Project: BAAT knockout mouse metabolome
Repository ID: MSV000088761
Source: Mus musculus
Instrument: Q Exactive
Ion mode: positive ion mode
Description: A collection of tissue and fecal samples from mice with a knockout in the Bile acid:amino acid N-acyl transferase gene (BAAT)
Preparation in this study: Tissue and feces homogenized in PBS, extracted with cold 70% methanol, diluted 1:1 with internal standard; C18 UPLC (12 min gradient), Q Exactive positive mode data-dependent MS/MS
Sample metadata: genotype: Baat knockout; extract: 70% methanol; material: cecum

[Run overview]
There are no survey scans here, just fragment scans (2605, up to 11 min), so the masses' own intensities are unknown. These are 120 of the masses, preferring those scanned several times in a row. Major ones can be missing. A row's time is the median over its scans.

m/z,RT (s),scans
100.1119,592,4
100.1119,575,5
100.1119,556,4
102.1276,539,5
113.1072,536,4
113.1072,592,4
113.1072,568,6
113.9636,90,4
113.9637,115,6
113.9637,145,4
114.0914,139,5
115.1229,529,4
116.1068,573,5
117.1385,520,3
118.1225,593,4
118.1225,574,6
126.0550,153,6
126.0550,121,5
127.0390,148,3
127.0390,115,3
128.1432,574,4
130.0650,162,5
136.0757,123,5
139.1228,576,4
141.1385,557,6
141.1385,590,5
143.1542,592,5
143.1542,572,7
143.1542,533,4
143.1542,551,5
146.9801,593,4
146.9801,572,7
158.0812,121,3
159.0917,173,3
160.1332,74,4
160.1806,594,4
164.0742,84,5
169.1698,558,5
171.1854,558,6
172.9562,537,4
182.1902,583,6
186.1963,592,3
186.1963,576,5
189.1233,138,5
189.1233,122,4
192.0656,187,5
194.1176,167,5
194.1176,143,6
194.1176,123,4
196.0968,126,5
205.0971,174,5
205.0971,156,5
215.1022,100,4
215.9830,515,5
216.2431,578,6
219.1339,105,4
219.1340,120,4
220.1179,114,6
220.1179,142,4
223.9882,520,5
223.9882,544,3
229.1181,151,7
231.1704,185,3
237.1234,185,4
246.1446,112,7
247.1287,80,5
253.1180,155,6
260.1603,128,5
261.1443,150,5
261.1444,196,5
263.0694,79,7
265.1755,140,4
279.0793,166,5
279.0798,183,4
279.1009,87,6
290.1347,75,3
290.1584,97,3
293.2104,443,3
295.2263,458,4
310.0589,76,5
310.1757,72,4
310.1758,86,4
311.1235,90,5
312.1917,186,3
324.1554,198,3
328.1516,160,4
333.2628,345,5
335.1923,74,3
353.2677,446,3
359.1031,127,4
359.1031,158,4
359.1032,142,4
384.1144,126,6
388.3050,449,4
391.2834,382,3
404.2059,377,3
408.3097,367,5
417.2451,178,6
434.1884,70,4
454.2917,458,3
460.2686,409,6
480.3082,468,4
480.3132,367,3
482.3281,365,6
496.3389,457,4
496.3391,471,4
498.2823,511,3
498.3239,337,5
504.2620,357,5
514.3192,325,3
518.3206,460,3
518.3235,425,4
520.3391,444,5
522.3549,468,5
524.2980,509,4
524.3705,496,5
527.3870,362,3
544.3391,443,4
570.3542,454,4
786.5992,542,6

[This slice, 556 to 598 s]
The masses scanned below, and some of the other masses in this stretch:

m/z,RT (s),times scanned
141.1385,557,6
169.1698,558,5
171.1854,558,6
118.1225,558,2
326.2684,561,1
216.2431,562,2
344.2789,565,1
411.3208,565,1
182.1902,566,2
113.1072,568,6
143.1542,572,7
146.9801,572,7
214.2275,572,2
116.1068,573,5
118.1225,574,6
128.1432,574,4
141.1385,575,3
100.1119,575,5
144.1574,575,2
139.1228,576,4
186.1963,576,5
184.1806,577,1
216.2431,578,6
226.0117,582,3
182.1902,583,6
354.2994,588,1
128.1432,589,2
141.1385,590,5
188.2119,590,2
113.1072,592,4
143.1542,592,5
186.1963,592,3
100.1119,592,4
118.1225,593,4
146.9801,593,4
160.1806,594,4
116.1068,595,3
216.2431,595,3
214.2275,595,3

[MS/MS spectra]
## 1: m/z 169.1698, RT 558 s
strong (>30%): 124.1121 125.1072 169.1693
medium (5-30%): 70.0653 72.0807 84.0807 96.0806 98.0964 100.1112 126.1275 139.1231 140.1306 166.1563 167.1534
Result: Ion formula C10H21N2+; adduct and structure open. Estimated probability 0.98.
Annotated peaks: 169.1693 C10H21N2+ (precursor) | 139.1231 C8H15N2+ (loss of C2H6) | 126.1275 C8H16N+ (loss of C2H5N) | 125.1072 C7H13N2+ (loss of C3H8) | 124.1121 C8H14N+ (loss of C2H7N) | 100.1112 C6H14N+ (loss of C4H7N) | 98.0964 C6H12N+ (loss of C4H9N) | 96.0806 C6H10N+ (loss of C4H11N) | 84.0807 C5H10N+ (loss of C5H11N) | 72.0807 C4H10N+ (loss of C6H11N) | 70.0653 C4H8N+ (loss of C6H13N)

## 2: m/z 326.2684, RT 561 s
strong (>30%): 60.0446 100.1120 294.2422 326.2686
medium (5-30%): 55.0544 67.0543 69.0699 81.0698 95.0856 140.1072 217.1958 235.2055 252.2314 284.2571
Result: Ion formula C19H36NO3+; adduct and structure open. Estimated probability 0.96.
Annotated peaks: 326.2686 C19H36NO3+ (precursor) | 294.2422 C18H32NO2+ (loss of CH4O) | 284.2571 C17H34NO2+ (loss of C2H2O) | 252.2314 C16H30NO+ (loss of C3H6O2) | 235.2055 C16H27O+ (loss of C3H9NO2) | 217.1958 C16H25+ | 140.1072 C8H14NO+ | 100.1120 C6H14N+ | 95.0856 C7H11+ | 81.0698 C6H9+ | 69.0699 C5H9+ | 67.0543 C5H7+ | 60.0446 C2H6NO+ | 55.0544 C4H7+

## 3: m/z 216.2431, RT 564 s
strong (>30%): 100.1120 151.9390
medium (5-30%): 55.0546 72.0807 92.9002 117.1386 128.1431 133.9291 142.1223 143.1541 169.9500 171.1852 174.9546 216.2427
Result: [2M+NH4]+ of C6H13N, probably Cyclohexylamine, NC1CCCCC1. This ion alone may not settle the call. Estimated probability 0.74.
Annotated peaks: 216.2427 C12H30N3+ (precursor) | 171.1852 C10H23N2+ (loss of C2H7N) | 143.1541 C8H19N2+ (loss of C4H11N) | 128.1431 C8H18N+ (loss of C4H12N2) | 117.1386 C6H17N2+ (loss of C6H13N) | 100.1120 C6H14N+ | 72.0807 C4H10N+ | 55.0546 C4H7+

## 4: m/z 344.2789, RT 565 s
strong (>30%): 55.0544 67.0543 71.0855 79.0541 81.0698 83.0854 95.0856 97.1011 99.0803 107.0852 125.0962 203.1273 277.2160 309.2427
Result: Ion C19H38NO4+, likely [M+NH4]+ of C19H34O4; structure open. Estimated probability 0.88.
Annotated peaks: 309.2427 C19H33O3+ (loss of H2O + NH3) | 277.2160 C18H29O2+ | 203.1273 C10H19O4+ | 125.0962 C8H13O+ | 107.0852 C8H11+ | 99.0803 C6H11O+ | 97.1011 C7H13+ | 95.0856 C7H11+ | 83.0854 C6H11+ | 81.0698 C6H9+ | 79.0541 C6H7+ | 71.0855 C5H11+ | 67.0543 C5H7+ | 55.0544 C4H7+

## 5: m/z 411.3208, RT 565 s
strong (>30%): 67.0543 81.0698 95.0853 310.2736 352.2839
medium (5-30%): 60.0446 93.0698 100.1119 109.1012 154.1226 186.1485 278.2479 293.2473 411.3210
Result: Ion C23H43N2O4+, likely [M+H]+ of C23H42N2O4; structure open. Estimated probability 0.70.
Annotated peaks: 411.3210 C23H43N2O4+ (precursor) | 352.2839 C21H38NO3+ (loss of C2H5NO) | 310.2736 C19H36NO2+ | 293.2473 C19H33O2+ | 278.2479 C18H32NO+ | 186.1485 C10H20NO2+ | 154.1226 C9H16NO+ | 109.1012 C8H13+ | 100.1119 C6H14N+ | 95.0853 C7H11+ | 93.0698 C7H9+ | 81.0698 C6H9+ | 67.0543 C5H7+ | 60.0446 C2H6NO+

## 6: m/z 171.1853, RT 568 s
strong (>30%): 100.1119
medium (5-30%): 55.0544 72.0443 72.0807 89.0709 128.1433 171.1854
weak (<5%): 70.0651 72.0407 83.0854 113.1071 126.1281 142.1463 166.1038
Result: Ion formula C10H23N2+; adduct and structure open. Estimated probability 1.00.
Annotated peaks: 171.1854 C10H23N2+ (precursor) | 128.1433 C8H18N+ (loss of C2H5N) | 100.1119 C6H14N+ (loss of C4H9N) | 72.0807 C4H10N+ (loss of C6H13N) | 55.0544 C4H7+

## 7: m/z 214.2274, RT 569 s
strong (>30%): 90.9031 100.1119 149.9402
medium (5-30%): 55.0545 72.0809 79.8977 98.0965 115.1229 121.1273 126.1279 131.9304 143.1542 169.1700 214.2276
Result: Ion C12H28N3+, likely [M+H]+ of C12H27N3; structure open. Estimated probability 0.96.
Annotated peaks: 214.2276 C12H28N3+ (precursor) | 169.1700 C10H21N2+ (loss of C2H7N) | 143.1542 C8H19N2+ (loss of C4H9N) | 126.1279 C8H16N+ (loss of C4H12N2) | 115.1229 C6H15N2+ (loss of C6H13N) | 100.1119 C6H14N+ | 98.0965 C6H12N+ | 72.0809 C4H10N+ | 55.0545 C4H7+

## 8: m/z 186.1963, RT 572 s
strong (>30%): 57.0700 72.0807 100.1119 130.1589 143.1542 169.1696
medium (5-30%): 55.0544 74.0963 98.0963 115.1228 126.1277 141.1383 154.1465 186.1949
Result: Ion C10H24N3+, likely [M+H]+ of C10H23N3; structure open. Estimated probability 0.82.
Annotated peaks: 186.1949 C10H24N3+ (precursor) | 169.1696 C10H21N2+ (loss of NH3) | 143.1542 C8H19N2+ (loss of C2H5N) | 141.1383 C8H17N2+ (loss of C2H7N) | 130.1589 C8H20N+ (loss of C2H4N2) | 126.1277 C8H16N+ (loss of C2H8N2) | 115.1228 C6H15N2+ (loss of C4H9N) | 100.1119 C6H14N+ (loss of C4H10N2) | 98.0963 C6H12N+ (loss of C4H12N2) | 74.0963 C4H12N+ | 72.0807 C4H10N+ | 57.0700 C4H9+ | 55.0544 C4H7+

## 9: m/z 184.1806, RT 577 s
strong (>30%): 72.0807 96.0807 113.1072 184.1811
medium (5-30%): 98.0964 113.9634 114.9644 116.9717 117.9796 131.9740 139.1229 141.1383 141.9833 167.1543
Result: Ion C10H22N3+, likely [M+H]+ of C10H21N3; structure open. Estimated probability 0.93.
Annotated peaks: 184.1811 C10H22N3+ (precursor) | 167.1543 C10H19N2+ (loss of NH3) | 141.1383 C8H17N2+ (loss of C2H5N) | 139.1229 C8H15N2+ (loss of C2H7N) | 113.1072 C6H13N2+ (loss of C4H9N) | 98.0964 C6H12N+ (loss of C4H10N2) | 96.0807 C6H10N+ (loss of C4H12N2) | 72.0807 C4H10N+

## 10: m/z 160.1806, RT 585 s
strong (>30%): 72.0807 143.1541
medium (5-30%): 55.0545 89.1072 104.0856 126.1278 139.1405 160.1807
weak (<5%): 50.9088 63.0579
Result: Ion formula C8H22N3+; adduct and structure open. Estimated probability 1.00. Likely class: Organonitrogen compounds.
Annotated peaks: 160.1807 C8H22N3+ (precursor) | 143.1541 C8H19N2+ (loss of NH3) | 89.1072 C4H13N2+ (loss of C4H9N) | 72.0807 C4H10N+ (loss of C4H12N2) | 55.0545 C4H7+

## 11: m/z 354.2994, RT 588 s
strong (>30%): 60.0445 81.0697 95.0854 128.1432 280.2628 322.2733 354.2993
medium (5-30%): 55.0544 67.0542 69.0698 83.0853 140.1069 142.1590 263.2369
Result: Ion formula C21H40NO3+; adduct and structure open. Estimated probability 1.00.
Annotated peaks: 354.2993 C21H40NO3+ (precursor) | 322.2733 C20H36NO2+ (loss of CH4O) | 280.2628 C18H34NO+ (loss of C3H6O2) | 263.2369 C18H31O+ (loss of C3H9NO2) | 142.1590 C9H20N+ | 140.1069 C8H14NO+ | 128.1432 C8H18N+ | 95.0854 C7H11+ | 83.0853 C6H11+ | 81.0697 C6H9+ | 69.0698 C5H9+ | 67.0542 C5H7+ | 60.0445 C2H6NO+ | 55.0544 C4H7+

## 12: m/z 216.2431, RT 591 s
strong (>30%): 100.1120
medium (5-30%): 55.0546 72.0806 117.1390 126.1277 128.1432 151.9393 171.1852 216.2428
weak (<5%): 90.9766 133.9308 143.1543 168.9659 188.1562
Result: Ion formula C12H30N3+; adduct and structure open. Estimated probability 1.00. Likely class: Organonitrogen compounds.
Annotated peaks: 216.2428 C12H30N3+ (precursor) | 171.1852 C10H23N2+ (loss of C2H7N) | 128.1432 C8H18N+ (loss of C4H12N2) | 117.1390 C6H17N2+ (loss of C6H13N) | 100.1120 C6H14N+ | 72.0806 C4H10N+ | 55.0546 C4H7+

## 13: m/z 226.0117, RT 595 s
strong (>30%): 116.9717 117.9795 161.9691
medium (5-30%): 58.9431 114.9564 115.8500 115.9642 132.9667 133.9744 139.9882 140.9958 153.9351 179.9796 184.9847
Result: Reads as inorganic or metal-containing ion. Estimated probability 0.80.

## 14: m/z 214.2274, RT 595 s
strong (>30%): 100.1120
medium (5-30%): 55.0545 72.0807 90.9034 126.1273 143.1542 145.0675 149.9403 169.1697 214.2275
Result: Ion C12H28N3+, likely [M+H]+ of C12H27N3; structure open. Estimated probability 0.98.
Annotated peaks: 214.2275 C12H28N3+ (precursor) | 169.1697 C10H21N2+ (loss of C2H7N) | 143.1542 C8H19N2+ (loss of C4H9N) | 126.1273 C8H16N+ (loss of C4H12N2) | 100.1120 C6H14N+ | 72.0807 C4H10N+ | 55.0545 C4H7+

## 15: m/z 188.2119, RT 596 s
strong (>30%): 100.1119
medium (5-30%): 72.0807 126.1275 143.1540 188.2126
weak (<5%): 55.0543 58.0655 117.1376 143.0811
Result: Ion C10H26N3+, likely [M+H]+ of C10H25N3; structure open. Estimated probability 0.99.
Annotated peaks: 188.2126 C10H26N3+ (precursor) | 143.1540 C8H19N2+ (loss of C2H7N) | 100.1119 C6H14N+ (loss of C4H12N2) | 72.0807 C4H10N+ | 55.0543 C4H7+
Chance of each structure for C10H25N3 [M+H]+: N'-[4-(dimethylamino)butyl]butane-1,4-diamine, CN(C)CCCCNCCCCN: 0.48 | N'-[4-(ethylamino)butyl]butane-1,4-diamine, CCNCCCCNCCCCN: 0.21 | something else: 0.31

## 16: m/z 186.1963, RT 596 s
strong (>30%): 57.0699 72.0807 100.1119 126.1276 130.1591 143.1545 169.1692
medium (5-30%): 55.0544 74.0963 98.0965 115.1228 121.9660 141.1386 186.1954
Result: Ion C10H24N3+, likely [M+H]+ of C10H23N3; structure open. Estimated probability 0.82.
Annotated peaks: 186.1954 C10H24N3+ (precursor) | 169.1692 C10H21N2+ (loss of NH3) | 143.1545 C8H19N2+ (loss of C2H5N) | 141.1386 C8H17N2+ (loss of C2H7N) | 130.1591 C8H20N+ (loss of C2H4N2) | 126.1276 C8H16N+ (loss of C2H8N2) | 115.1228 C6H15N2+ (loss of C4H9N) | 100.1119 C6H14N+ (loss of C4H10N2) | 98.0965 C6H12N+ (loss of C4H12N2) | 74.0963 C4H12N+ | 72.0807 C4H10N+ | 57.0699 C4H9+ | 55.0544 C4H7+

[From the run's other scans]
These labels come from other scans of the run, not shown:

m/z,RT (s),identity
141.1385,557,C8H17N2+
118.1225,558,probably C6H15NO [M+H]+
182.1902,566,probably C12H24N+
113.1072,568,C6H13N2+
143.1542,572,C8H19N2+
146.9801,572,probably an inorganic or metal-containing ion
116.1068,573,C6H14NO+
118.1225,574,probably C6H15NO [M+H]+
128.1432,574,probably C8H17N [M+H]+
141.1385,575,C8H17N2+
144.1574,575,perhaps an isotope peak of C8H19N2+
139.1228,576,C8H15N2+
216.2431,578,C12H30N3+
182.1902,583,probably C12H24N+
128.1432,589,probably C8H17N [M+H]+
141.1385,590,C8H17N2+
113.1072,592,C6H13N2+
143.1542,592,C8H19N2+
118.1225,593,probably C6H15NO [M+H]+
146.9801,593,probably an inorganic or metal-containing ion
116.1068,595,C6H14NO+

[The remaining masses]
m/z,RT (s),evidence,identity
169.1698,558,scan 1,C10H21N2+
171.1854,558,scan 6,C10H23N2+
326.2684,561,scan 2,C19H36NO3+
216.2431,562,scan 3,"likely Cyclohexylamine, C6H13N [2M+NH4]+, usually a lab contaminant"
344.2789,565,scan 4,probably C19H34O4 [M+NH4]+
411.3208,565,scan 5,probably C23H42N2O4 [M+H]+
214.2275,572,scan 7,probably C12H27N3 [M+H]+
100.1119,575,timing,probably [M+H-H2O]+ of the molecule that gives 118.1225 (C6H15NO)
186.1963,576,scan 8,probably C10H23N3 [M+H]+
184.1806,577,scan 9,probably C10H21N3 [M+H]+
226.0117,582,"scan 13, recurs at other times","probably an inorganic or metal-containing ion (perhaps background, or a peak's tail)"
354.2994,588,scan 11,C21H40NO3+
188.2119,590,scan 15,probably C10H25N3 [M+H]+
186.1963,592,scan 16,probably C10H23N3 [M+H]+
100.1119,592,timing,probably [M+H-H2O]+ of the molecule that gives 118.1225 (C6H15NO)
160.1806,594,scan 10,C8H22N3+
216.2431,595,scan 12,C12H30N3+
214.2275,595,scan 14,probably C12H27N3 [M+H]+

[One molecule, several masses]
- At 574 s, 2 masses probably come from one molecule, C6H15NO: 118.1225 [M+H]+ and 100.1119 [M+H-H2O]+.
- At 593 s, 2 masses probably come from one molecule, C6H15NO: 118.1225 [M+H]+ and 100.1119 [M+H-H2O]+.